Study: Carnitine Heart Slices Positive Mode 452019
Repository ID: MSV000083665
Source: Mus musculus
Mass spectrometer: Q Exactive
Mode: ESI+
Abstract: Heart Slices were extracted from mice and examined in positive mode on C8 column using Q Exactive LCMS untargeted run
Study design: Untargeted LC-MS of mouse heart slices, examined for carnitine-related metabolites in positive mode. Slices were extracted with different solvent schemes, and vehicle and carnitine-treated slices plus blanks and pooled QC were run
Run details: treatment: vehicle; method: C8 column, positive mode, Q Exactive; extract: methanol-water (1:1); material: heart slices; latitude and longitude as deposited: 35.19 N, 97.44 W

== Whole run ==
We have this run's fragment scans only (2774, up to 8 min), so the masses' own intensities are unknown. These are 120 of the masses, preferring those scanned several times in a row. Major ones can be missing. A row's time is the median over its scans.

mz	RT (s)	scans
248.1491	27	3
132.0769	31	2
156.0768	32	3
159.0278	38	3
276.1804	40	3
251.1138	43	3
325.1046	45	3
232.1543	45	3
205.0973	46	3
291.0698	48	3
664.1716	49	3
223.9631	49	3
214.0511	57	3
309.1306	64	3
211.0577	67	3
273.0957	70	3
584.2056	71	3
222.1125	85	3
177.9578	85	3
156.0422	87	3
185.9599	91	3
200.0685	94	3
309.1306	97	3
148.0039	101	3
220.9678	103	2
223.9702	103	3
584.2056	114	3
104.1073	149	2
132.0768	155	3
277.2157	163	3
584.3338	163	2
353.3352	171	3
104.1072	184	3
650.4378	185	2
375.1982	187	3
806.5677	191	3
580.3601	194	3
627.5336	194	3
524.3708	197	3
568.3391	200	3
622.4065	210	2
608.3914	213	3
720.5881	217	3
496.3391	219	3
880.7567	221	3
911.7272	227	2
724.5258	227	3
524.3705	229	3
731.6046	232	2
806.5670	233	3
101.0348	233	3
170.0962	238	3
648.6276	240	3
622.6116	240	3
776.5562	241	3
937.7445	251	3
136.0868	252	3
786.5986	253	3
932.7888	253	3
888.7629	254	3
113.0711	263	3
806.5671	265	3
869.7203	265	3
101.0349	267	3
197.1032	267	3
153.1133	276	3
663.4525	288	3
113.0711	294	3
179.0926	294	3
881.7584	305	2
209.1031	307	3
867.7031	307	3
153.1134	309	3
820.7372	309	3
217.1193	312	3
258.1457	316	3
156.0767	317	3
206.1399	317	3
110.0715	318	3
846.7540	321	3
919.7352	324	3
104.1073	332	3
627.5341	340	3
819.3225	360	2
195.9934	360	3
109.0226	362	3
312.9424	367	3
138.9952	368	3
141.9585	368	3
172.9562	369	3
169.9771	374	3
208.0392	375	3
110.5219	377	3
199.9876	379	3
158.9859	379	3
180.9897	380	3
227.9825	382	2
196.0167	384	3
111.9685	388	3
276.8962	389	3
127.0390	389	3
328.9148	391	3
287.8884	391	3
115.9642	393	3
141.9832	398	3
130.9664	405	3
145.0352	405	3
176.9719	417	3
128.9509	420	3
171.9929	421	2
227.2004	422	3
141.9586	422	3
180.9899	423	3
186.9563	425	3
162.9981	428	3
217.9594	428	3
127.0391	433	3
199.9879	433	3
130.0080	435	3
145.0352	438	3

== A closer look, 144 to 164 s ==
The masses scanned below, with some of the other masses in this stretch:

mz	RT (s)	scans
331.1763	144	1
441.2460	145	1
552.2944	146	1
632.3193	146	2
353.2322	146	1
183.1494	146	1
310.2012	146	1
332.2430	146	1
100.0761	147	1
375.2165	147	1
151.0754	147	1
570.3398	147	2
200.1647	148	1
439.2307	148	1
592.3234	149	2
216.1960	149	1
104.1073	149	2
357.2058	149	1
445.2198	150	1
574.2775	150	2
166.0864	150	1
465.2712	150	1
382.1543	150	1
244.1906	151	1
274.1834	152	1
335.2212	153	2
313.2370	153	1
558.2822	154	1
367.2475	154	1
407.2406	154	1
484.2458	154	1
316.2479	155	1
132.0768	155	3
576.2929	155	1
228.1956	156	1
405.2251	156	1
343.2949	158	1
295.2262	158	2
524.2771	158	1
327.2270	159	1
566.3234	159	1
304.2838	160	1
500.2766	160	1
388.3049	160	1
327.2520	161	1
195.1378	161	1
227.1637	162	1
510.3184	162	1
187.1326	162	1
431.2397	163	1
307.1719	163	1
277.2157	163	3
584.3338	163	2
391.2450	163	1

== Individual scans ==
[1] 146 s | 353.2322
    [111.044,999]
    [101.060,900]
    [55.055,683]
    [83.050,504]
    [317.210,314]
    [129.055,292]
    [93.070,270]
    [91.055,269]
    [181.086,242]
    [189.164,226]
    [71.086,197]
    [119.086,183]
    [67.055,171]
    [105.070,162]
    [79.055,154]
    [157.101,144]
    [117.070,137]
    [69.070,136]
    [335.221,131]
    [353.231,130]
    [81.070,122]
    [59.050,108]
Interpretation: Composition C20H33O5+; not identified further.
Peak assignments:
  353.231 precursor
  317.210 C20H29O3+
  189.164 C14H21+
  181.086 C10H13O3+
  157.101 C12H13+
  129.055 C6H9O3+
  119.086 C9H11+
  117.070 C9H9+
  111.044 C6H7O2+
  105.070 C8H9+
  101.060 C5H9O2+
  93.070 C7H9+
  91.055 C7H7+
  83.050 C5H7O+
  81.070 C6H9+
  79.055 C6H7+
  71.086 C5H11+
  69.070 C5H9+
  67.055 C5H7+
  59.050 C3H7O+
  55.055 C4H7+

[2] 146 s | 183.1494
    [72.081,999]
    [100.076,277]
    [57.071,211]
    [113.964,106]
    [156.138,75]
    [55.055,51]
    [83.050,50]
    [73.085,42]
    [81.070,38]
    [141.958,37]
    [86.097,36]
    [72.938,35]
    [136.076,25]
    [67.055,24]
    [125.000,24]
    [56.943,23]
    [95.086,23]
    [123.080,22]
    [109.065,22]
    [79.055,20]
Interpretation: Composition C10H19N2O+; not identified further.
Peak assignments:
  156.138 C9H18NO+
  100.076 C5H10NO+
  83.050 C5H7O+
  72.081 C4H10N+
  57.071 C4H9+
  55.055 C4H7+

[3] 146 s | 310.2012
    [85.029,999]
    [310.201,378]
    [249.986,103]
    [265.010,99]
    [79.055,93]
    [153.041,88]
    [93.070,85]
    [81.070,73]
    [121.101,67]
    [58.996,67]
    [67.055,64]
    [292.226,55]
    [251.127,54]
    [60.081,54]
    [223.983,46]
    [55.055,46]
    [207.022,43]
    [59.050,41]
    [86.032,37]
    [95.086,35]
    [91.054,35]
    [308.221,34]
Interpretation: Lipid: CAR 10:3 (C17H27NO4, [M+H]+).
Peak assignments:
  310.201 precursor
  121.101 C9H13+
  93.070 C7H9+
  85.029 C4H5O2+
  81.070 C6H9+
  79.055 C6H7+
  67.055 C5H7+
  60.081 C3H10N+
  59.050 C3H7O+
  55.055 C4H7+

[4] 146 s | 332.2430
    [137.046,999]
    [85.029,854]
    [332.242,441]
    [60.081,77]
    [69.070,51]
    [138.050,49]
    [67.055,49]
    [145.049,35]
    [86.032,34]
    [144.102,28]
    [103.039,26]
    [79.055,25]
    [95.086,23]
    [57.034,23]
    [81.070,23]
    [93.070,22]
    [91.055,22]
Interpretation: Level 3: CAR 10:0;O | C17H33NO5 | [M+H]+. The places of the oxygens and of any double bond are not determined.
Peak assignments:
  332.242 precursor
  137.046 C4H9O5+
  85.029 C4H5O2+
  69.070 C5H9+
  67.055 C5H7+
  60.081 C3H10N+

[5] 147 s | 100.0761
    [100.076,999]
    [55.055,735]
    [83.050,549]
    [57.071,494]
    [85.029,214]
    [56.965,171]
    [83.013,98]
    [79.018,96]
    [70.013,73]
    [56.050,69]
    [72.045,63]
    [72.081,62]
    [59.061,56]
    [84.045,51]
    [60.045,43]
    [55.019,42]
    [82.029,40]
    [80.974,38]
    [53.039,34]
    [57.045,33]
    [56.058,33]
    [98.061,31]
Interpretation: Composition C5H10NO+; not identified further.
Peak assignments:
  100.076 precursor
  84.045 C4H6NO+
  83.050 C5H7O+
  72.081 C4H10N+
  72.045 C3H6NO+
  60.045 C2H6NO+
  57.071 C4H9+
  56.050 C3H6N+
  55.055 C4H7+
  55.019 C3H3O+
  53.039 C4H5+

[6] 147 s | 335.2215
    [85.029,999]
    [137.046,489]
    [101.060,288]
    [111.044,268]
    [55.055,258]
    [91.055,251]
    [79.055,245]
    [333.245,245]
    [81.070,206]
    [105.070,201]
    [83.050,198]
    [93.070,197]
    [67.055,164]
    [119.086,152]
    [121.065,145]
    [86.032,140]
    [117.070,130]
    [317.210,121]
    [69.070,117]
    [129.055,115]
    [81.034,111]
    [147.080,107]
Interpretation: Composition C20H31O4+; not identified further.
Peak assignments:
  147.080 C10H11O+
  129.055 C6H9O3+
  121.065 C8H9O+
  119.086 C9H11+
  117.070 C9H9+
  111.044 C6H7O2+
  105.070 C8H9+
  101.060 C5H9O2+
  93.070 C7H9+
  91.055 C7H7+
  85.029 C4H5O2+
  83.050 C5H7O+
  81.070 C6H9+
  81.034 C5H5O+
  79.055 C6H7+
  69.070 C5H9+
  67.055 C5H7+
  55.055 C4H7+

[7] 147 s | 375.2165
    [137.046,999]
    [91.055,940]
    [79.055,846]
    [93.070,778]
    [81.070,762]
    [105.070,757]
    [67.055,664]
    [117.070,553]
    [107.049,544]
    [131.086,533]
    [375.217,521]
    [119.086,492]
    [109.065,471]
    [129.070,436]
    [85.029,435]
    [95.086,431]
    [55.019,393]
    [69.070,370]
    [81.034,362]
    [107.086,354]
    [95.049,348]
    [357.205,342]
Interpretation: Composition C22H31O5+; not identified further.
Peak assignments:
  375.217 precursor
  357.205 C22H29O4+
  137.046 C4H9O5+
  131.086 C10H11+
  129.070 C10H9+
  119.086 C9H11+
  117.070 C9H9+
  109.065 C7H9O+
  107.086 C8H11+
  107.049 C7H7O+
  105.070 C8H9+
  95.086 C7H11+
  95.049 C6H7O+
  93.070 C7H9+
  91.055 C7H7+
  85.029 C4H5O2+
  81.070 C6H9+
  81.034 C5H5O+
  79.055 C6H7+
  69.070 C5H9+
  67.055 C5H7+
  55.019 C3H3O+

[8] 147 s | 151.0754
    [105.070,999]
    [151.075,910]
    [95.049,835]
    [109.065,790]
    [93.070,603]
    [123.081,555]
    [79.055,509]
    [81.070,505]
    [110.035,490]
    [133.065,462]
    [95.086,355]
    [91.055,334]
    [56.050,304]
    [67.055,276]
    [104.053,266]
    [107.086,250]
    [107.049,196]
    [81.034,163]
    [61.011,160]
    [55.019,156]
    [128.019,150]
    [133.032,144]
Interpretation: Composition C9H11O2+; not identified further.
Peak assignments:
  151.075 precursor
  133.065 C9H9O+
  123.081 C8H11O+
  109.065 C7H9O+
  107.086 C8H11+
  107.049 C7H7O+
  105.070 C8H9+
  95.086 C7H11+
  95.049 C6H7O+
  93.070 C7H9+
  91.055 C7H7+
  81.070 C6H9+
  81.034 C5H5O+
  79.055 C6H7+
  67.055 C5H7+
  55.019 C3H3O+

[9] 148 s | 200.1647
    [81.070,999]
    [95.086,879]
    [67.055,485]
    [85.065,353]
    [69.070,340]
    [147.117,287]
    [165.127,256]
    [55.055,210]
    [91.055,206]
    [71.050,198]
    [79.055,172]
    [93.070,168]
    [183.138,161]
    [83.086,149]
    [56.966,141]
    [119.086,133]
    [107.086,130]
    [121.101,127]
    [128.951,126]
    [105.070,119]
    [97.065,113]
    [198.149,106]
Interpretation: Composition C11H22NO2+; not identified further.
Peak assignments:
  183.138 C11H19O2+
  165.127 C11H17O+
  147.117 C11H15+
  121.101 C9H13+
  119.086 C9H11+
  107.086 C8H11+
  105.070 C8H9+
  97.065 C6H9O+
  95.086 C7H11+
  93.070 C7H9+
  91.055 C7H7+
  85.065 C5H9O+
  83.086 C6H11+
  81.070 C6H9+
  79.055 C6H7+
  71.050 C4H7O+
  69.070 C5H9+
  67.055 C5H7+
  55.055 C4H7+

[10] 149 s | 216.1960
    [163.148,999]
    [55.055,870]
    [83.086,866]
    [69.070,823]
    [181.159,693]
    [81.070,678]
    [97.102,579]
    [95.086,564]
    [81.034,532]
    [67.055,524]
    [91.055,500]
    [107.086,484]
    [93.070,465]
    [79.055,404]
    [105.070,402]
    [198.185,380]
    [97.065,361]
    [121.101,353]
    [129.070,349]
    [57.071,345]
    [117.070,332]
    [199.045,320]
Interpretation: Composition C12H26NO2+; not identified further.
Peak assignments:
  198.185 C12H24NO+
  181.159 C12H21O+
  163.148 C12H19+
  121.101 C9H13+
  107.086 C8H11+
  105.070 C8H9+
  97.102 C7H13+
  97.065 C6H9O+
  95.086 C7H11+
  93.070 C7H9+
  91.055 C7H7+
  83.086 C6H11+
  81.070 C6H9+
  81.034 C5H5O+
  79.055 C6H7+
  69.070 C5H9+
  67.055 C5H7+
  57.071 C4H9+
  55.055 C4H7+

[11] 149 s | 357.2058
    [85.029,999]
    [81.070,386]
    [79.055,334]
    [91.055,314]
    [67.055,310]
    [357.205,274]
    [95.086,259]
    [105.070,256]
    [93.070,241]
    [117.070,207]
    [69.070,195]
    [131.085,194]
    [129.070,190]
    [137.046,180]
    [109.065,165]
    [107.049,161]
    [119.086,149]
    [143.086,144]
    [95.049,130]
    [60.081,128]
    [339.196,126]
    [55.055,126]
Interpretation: Composition C22H29O4+; not identified further. Another ion of the same compound would help confirm this.
Peak assignments:
  357.205 precursor
  339.196 C22H27O3+
  143.086 C11H11+
  131.085 C10H11+
  129.070 C10H9+
  119.086 C9H11+
  117.070 C9H9+
  109.065 C7H9O+
  107.049 C7H7O+
  105.070 C8H9+
  95.086 C7H11+
  95.049 C6H7O+
  93.070 C7H9+
  91.055 C7H7+
  85.029 C4H5O2+
  81.070 C6H9+
  79.055 C6H7+
  69.070 C5H9+
  67.055 C5H7+
  55.055 C4H7+

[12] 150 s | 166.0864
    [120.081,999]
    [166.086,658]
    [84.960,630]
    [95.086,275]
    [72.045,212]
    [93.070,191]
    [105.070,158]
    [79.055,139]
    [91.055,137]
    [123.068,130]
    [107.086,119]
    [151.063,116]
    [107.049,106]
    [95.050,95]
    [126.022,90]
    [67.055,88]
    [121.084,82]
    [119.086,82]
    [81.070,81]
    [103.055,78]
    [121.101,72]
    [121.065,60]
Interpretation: Likely formula C9H11NO2 ([M+H]+, ion C9H12NO2+).
Ranked candidates for C9H11NO2 [M+H]+:
  Phenylalanine, NC(Cc1ccccc1)C(=O)O 30%
  not listed 70%
Peak assignments:
  166.086 precursor
  151.063 C8H9NO2+•
  123.068 C7H9NO+•
  121.065 C8H9O+
  120.081 C8H10N+
  107.086 C8H11+
  107.049 C7H7O+
  105.070 C8H9+
  103.055 C8H7+
  95.086 C7H11+
  95.050 C6H7O+
  93.070 C7H9+
  91.055 C7H7+
  81.070 C6H9+
  79.055 C6H7+
  72.045 C3H6NO+
  67.055 C5H7+

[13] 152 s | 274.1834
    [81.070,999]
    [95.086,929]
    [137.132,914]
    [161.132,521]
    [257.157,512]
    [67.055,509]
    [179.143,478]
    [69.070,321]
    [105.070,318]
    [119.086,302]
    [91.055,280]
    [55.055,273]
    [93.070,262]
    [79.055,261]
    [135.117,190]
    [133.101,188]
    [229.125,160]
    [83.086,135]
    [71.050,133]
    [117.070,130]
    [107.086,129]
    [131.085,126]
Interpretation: Tentative composition C14H28NO2S+.
Peak assignments:
  257.157 C14H25O2S+
  229.125 C12H21O2S+
  179.143 C12H19O+
  161.132 C12H17+
  137.132 C10H17+
  135.117 C10H15+
  133.101 C10H13+
  131.085 C10H11+
  119.086 C9H11+
  117.070 C9H9+
  107.086 C8H11+
  105.070 C8H9+
  95.086 C7H11+
  93.070 C7H9+
  91.055 C7H7+
  83.086 C6H11+
  81.070 C6H9+
  79.055 C6H7+
  71.050 C4H7O+
  69.070 C5H9+
  67.055 C5H7+
  55.055 C4H7+

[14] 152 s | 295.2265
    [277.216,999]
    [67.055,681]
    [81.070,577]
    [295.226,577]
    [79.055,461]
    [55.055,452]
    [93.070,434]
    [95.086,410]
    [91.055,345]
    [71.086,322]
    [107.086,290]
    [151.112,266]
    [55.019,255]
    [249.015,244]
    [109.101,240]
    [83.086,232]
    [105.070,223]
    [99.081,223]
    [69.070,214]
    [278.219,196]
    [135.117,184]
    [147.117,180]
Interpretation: Composition C18H31O3+; not identified further.
Peak assignments:
  295.226 precursor
  277.216 C18H29O2+
  151.112 C10H15O+
  147.117 C11H15+
  135.117 C10H15+
  109.101 C8H13+
  107.086 C8H11+
  105.070 C8H9+
  99.081 C6H11O+
  95.086 C7H11+
  93.070 C7H9+
  91.055 C7H7+
  83.086 C6H11+
  81.070 C6H9+
  79.055 C6H7+
  71.086 C5H11+
  69.070 C5H9+
  67.055 C5H7+
  55.055 C4H7+
  55.019 C3H3O+

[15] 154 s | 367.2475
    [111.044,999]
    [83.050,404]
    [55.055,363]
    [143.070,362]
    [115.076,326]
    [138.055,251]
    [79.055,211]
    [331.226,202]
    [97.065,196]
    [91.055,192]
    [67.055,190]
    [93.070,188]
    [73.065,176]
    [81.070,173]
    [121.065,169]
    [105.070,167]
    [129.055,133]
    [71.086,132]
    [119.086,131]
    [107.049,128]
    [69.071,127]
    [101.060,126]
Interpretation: Composition C21H35O5+; not identified further.
Peak assignments:
  331.226 C21H31O3+
  143.070 C7H11O3+
  129.055 C6H9O3+
  121.065 C8H9O+
  119.086 C9H11+
  115.076 C6H11O2+
  111.044 C6H7O2+
  107.049 C7H7O+
  105.070 C8H9+
  101.060 C5H9O2+
  97.065 C6H9O+
  93.070 C7H9+
  91.055 C7H7+
  83.050 C5H7O+
  81.070 C6H9+
  79.055 C6H7+
  73.065 C4H9O+
  71.086 C5H11+
  69.071 C5H9+
  67.055 C5H7+
  55.055 C4H7+

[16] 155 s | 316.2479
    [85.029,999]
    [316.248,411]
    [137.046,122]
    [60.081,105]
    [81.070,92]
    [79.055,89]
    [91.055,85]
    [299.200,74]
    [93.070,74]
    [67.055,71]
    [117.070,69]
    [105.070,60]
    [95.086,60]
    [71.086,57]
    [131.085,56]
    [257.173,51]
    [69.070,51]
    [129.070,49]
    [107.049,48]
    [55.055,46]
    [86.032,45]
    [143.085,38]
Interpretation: Composition C17H34NO4+; not identified further. Class: Fatty Acyls.
Peak assignments:
  316.248 precursor
  131.085 C10H11+
  129.070 C10H9+
  117.070 C9H9+
  107.049 C7H7O+
  105.070 C8H9+
  95.086 C7H11+
  93.070 C7H9+
  91.055 C7H7+
  85.029 C4H5O2+
  81.070 C6H9+
  79.055 C6H7+
  71.086 C5H11+
  69.070 C5H9+
  67.055 C5H7+
  60.081 C3H10N+
  55.055 C4H7+

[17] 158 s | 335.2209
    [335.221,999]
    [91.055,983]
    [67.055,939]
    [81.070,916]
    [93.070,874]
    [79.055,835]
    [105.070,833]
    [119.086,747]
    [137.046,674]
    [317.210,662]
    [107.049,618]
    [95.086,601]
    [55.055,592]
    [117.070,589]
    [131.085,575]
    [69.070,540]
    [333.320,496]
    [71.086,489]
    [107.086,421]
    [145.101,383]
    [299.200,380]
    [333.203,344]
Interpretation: Composition C20H31O4+; not identified further.
Peak assignments:
  335.221 precursor
  299.200 C20H27O2+
  145.101 C11H13+
  131.085 C10H11+
  119.086 C9H11+
  117.070 C9H9+
  107.086 C8H11+
  107.049 C7H7O+
  105.070 C8H9+
  95.086 C7H11+
  93.070 C7H9+
  91.055 C7H7+
  81.070 C6H9+
  79.055 C6H7+
  71.086 C5H11+
  69.070 C5H9+
  67.055 C5H7+
  55.055 C4H7+

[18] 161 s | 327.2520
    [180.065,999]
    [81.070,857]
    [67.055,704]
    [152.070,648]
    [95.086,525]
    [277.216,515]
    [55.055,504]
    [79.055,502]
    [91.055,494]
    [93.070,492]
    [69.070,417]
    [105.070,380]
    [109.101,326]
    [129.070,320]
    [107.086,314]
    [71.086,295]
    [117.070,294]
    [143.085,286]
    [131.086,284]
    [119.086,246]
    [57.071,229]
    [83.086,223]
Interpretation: Likely formula C19H34O4 ([M+H]+, ion C19H35O4+). Class: Fatty Acyls.
Peak assignments:
  143.085 C11H11+
  131.086 C10H11+
  129.070 C10H9+
  119.086 C9H11+
  117.070 C9H9+
  109.101 C8H13+
  107.086 C8H11+
  105.070 C8H9+
  95.086 C7H11+
  93.070 C7H9+
  91.055 C7H7+
  83.086 C6H11+
  81.070 C6H9+
  79.055 C6H7+
  71.086 C5H11+
  69.070 C5H9+
  67.055 C5H7+
  57.071 C4H9+
  55.055 C4H7+

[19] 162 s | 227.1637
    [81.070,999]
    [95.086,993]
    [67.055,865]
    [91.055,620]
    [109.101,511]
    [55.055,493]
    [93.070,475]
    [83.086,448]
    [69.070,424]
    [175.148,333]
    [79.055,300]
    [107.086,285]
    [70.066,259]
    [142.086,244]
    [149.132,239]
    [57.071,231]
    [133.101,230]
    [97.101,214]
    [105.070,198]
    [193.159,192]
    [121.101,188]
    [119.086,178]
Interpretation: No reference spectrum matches. Formula: undetermined. Fragments with one fitting formula: 149.132 C11H17+, 121.101 C9H13+, 109.101 C8H13+, 107.086 C8H11+, 97.101 C7H13+, 95.086 C7H11+, 93.070 C7H9+, 83.086 C6H11+, 81.070 C6H9+, 79.055 C6H7+, 69.070 C5H9+, 67.055 C5H7+, 57.071 C4H9+, 55.055 C4H7+.

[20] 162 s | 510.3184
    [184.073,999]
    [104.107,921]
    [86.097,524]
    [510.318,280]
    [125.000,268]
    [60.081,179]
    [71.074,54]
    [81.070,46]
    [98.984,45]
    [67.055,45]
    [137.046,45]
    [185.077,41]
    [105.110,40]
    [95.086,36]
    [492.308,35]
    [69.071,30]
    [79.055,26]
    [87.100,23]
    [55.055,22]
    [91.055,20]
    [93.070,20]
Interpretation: A weak lead: LPC 16:1;O, C24H48NO8P, [M+H]+.
Peak assignments:
  510.318 precursor
  184.073 C5H15NO4P+
  137.046 C4H9O5+
  125.000 C2H6O4P+
  104.107 C5H14NO+
  98.984 H4O4P+
  86.097 C5H12N+
  81.070 C6H9+
  67.055 C5H7+
  60.081 C3H10N+

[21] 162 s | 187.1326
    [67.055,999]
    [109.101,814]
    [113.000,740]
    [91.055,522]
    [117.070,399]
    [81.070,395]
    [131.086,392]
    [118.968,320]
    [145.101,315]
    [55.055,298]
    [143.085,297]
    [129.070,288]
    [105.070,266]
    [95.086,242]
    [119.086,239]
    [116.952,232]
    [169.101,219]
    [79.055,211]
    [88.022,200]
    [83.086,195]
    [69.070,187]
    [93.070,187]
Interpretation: Likely formula C10H18O3 ([M+H]+, ion C10H19O3+).
Peak assignments:
  119.086 C9H11+
  117.070 C9H9+
  109.101 C8H13+
  105.070 C8H9+
  95.086 C7H11+
  93.070 C7H9+
  91.055 C7H7+
  83.086 C6H11+
  81.070 C6H9+
  79.055 C6H7+
  69.070 C5H9+
  67.055 C5H7+
  55.055 C4H7+

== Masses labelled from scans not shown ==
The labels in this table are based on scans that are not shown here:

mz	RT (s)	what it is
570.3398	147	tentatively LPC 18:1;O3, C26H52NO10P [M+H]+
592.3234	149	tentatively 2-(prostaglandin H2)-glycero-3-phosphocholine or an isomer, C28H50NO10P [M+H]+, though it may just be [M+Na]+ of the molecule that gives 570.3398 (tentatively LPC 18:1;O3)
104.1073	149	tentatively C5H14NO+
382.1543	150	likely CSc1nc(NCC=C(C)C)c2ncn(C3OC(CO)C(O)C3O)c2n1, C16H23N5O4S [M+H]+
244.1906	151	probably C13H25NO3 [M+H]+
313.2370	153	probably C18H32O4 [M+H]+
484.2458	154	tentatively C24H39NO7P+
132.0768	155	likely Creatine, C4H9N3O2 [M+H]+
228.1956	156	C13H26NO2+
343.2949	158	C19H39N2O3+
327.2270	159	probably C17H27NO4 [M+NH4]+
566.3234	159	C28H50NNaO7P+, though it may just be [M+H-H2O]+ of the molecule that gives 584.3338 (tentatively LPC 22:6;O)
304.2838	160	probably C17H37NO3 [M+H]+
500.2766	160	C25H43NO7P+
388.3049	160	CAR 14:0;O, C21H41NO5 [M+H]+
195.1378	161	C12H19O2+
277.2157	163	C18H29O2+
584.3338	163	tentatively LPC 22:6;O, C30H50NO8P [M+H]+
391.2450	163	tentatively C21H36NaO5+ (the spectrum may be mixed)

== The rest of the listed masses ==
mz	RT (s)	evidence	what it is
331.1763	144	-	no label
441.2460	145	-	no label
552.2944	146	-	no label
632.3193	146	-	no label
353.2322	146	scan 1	C20H33O5+
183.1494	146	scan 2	C10H19N2O+
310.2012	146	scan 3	CAR 10:3, C17H27NO4 [M+H]+
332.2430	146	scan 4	CAR 10:0;O, C17H33NO5 [M+H]+
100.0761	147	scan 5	C5H10NO+
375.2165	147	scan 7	C22H31O5+
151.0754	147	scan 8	C9H11O2+
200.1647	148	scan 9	C11H22NO2+
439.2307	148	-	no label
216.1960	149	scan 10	C12H26NO2+
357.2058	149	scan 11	probably C22H29O4+
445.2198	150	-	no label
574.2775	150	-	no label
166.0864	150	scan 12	probably C9H11NO2 [M+H]+
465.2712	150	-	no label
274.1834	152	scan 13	tentatively C14H28NO2S+
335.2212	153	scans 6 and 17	C20H31O4+
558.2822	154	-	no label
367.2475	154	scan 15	C21H35O5+
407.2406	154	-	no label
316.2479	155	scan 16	C17H34NO4+
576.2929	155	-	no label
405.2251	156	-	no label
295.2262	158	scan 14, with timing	probably [M+H-H2O]+ of the molecule that gives 313.2370 (C18H32O4)
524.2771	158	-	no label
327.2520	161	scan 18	probably C19H34O4 [M+H]+
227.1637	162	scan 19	no label
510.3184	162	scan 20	tentatively LPC 16:1;O, C24H48NO8P [M+H]+
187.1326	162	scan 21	probably C10H18O3 [M+H]+
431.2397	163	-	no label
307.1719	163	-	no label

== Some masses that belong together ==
- At 153 s, 2 masses probably come from one molecule, C18H32O4: 313.2370 [M+H]+ and 295.2262 [M+H-H2O]+.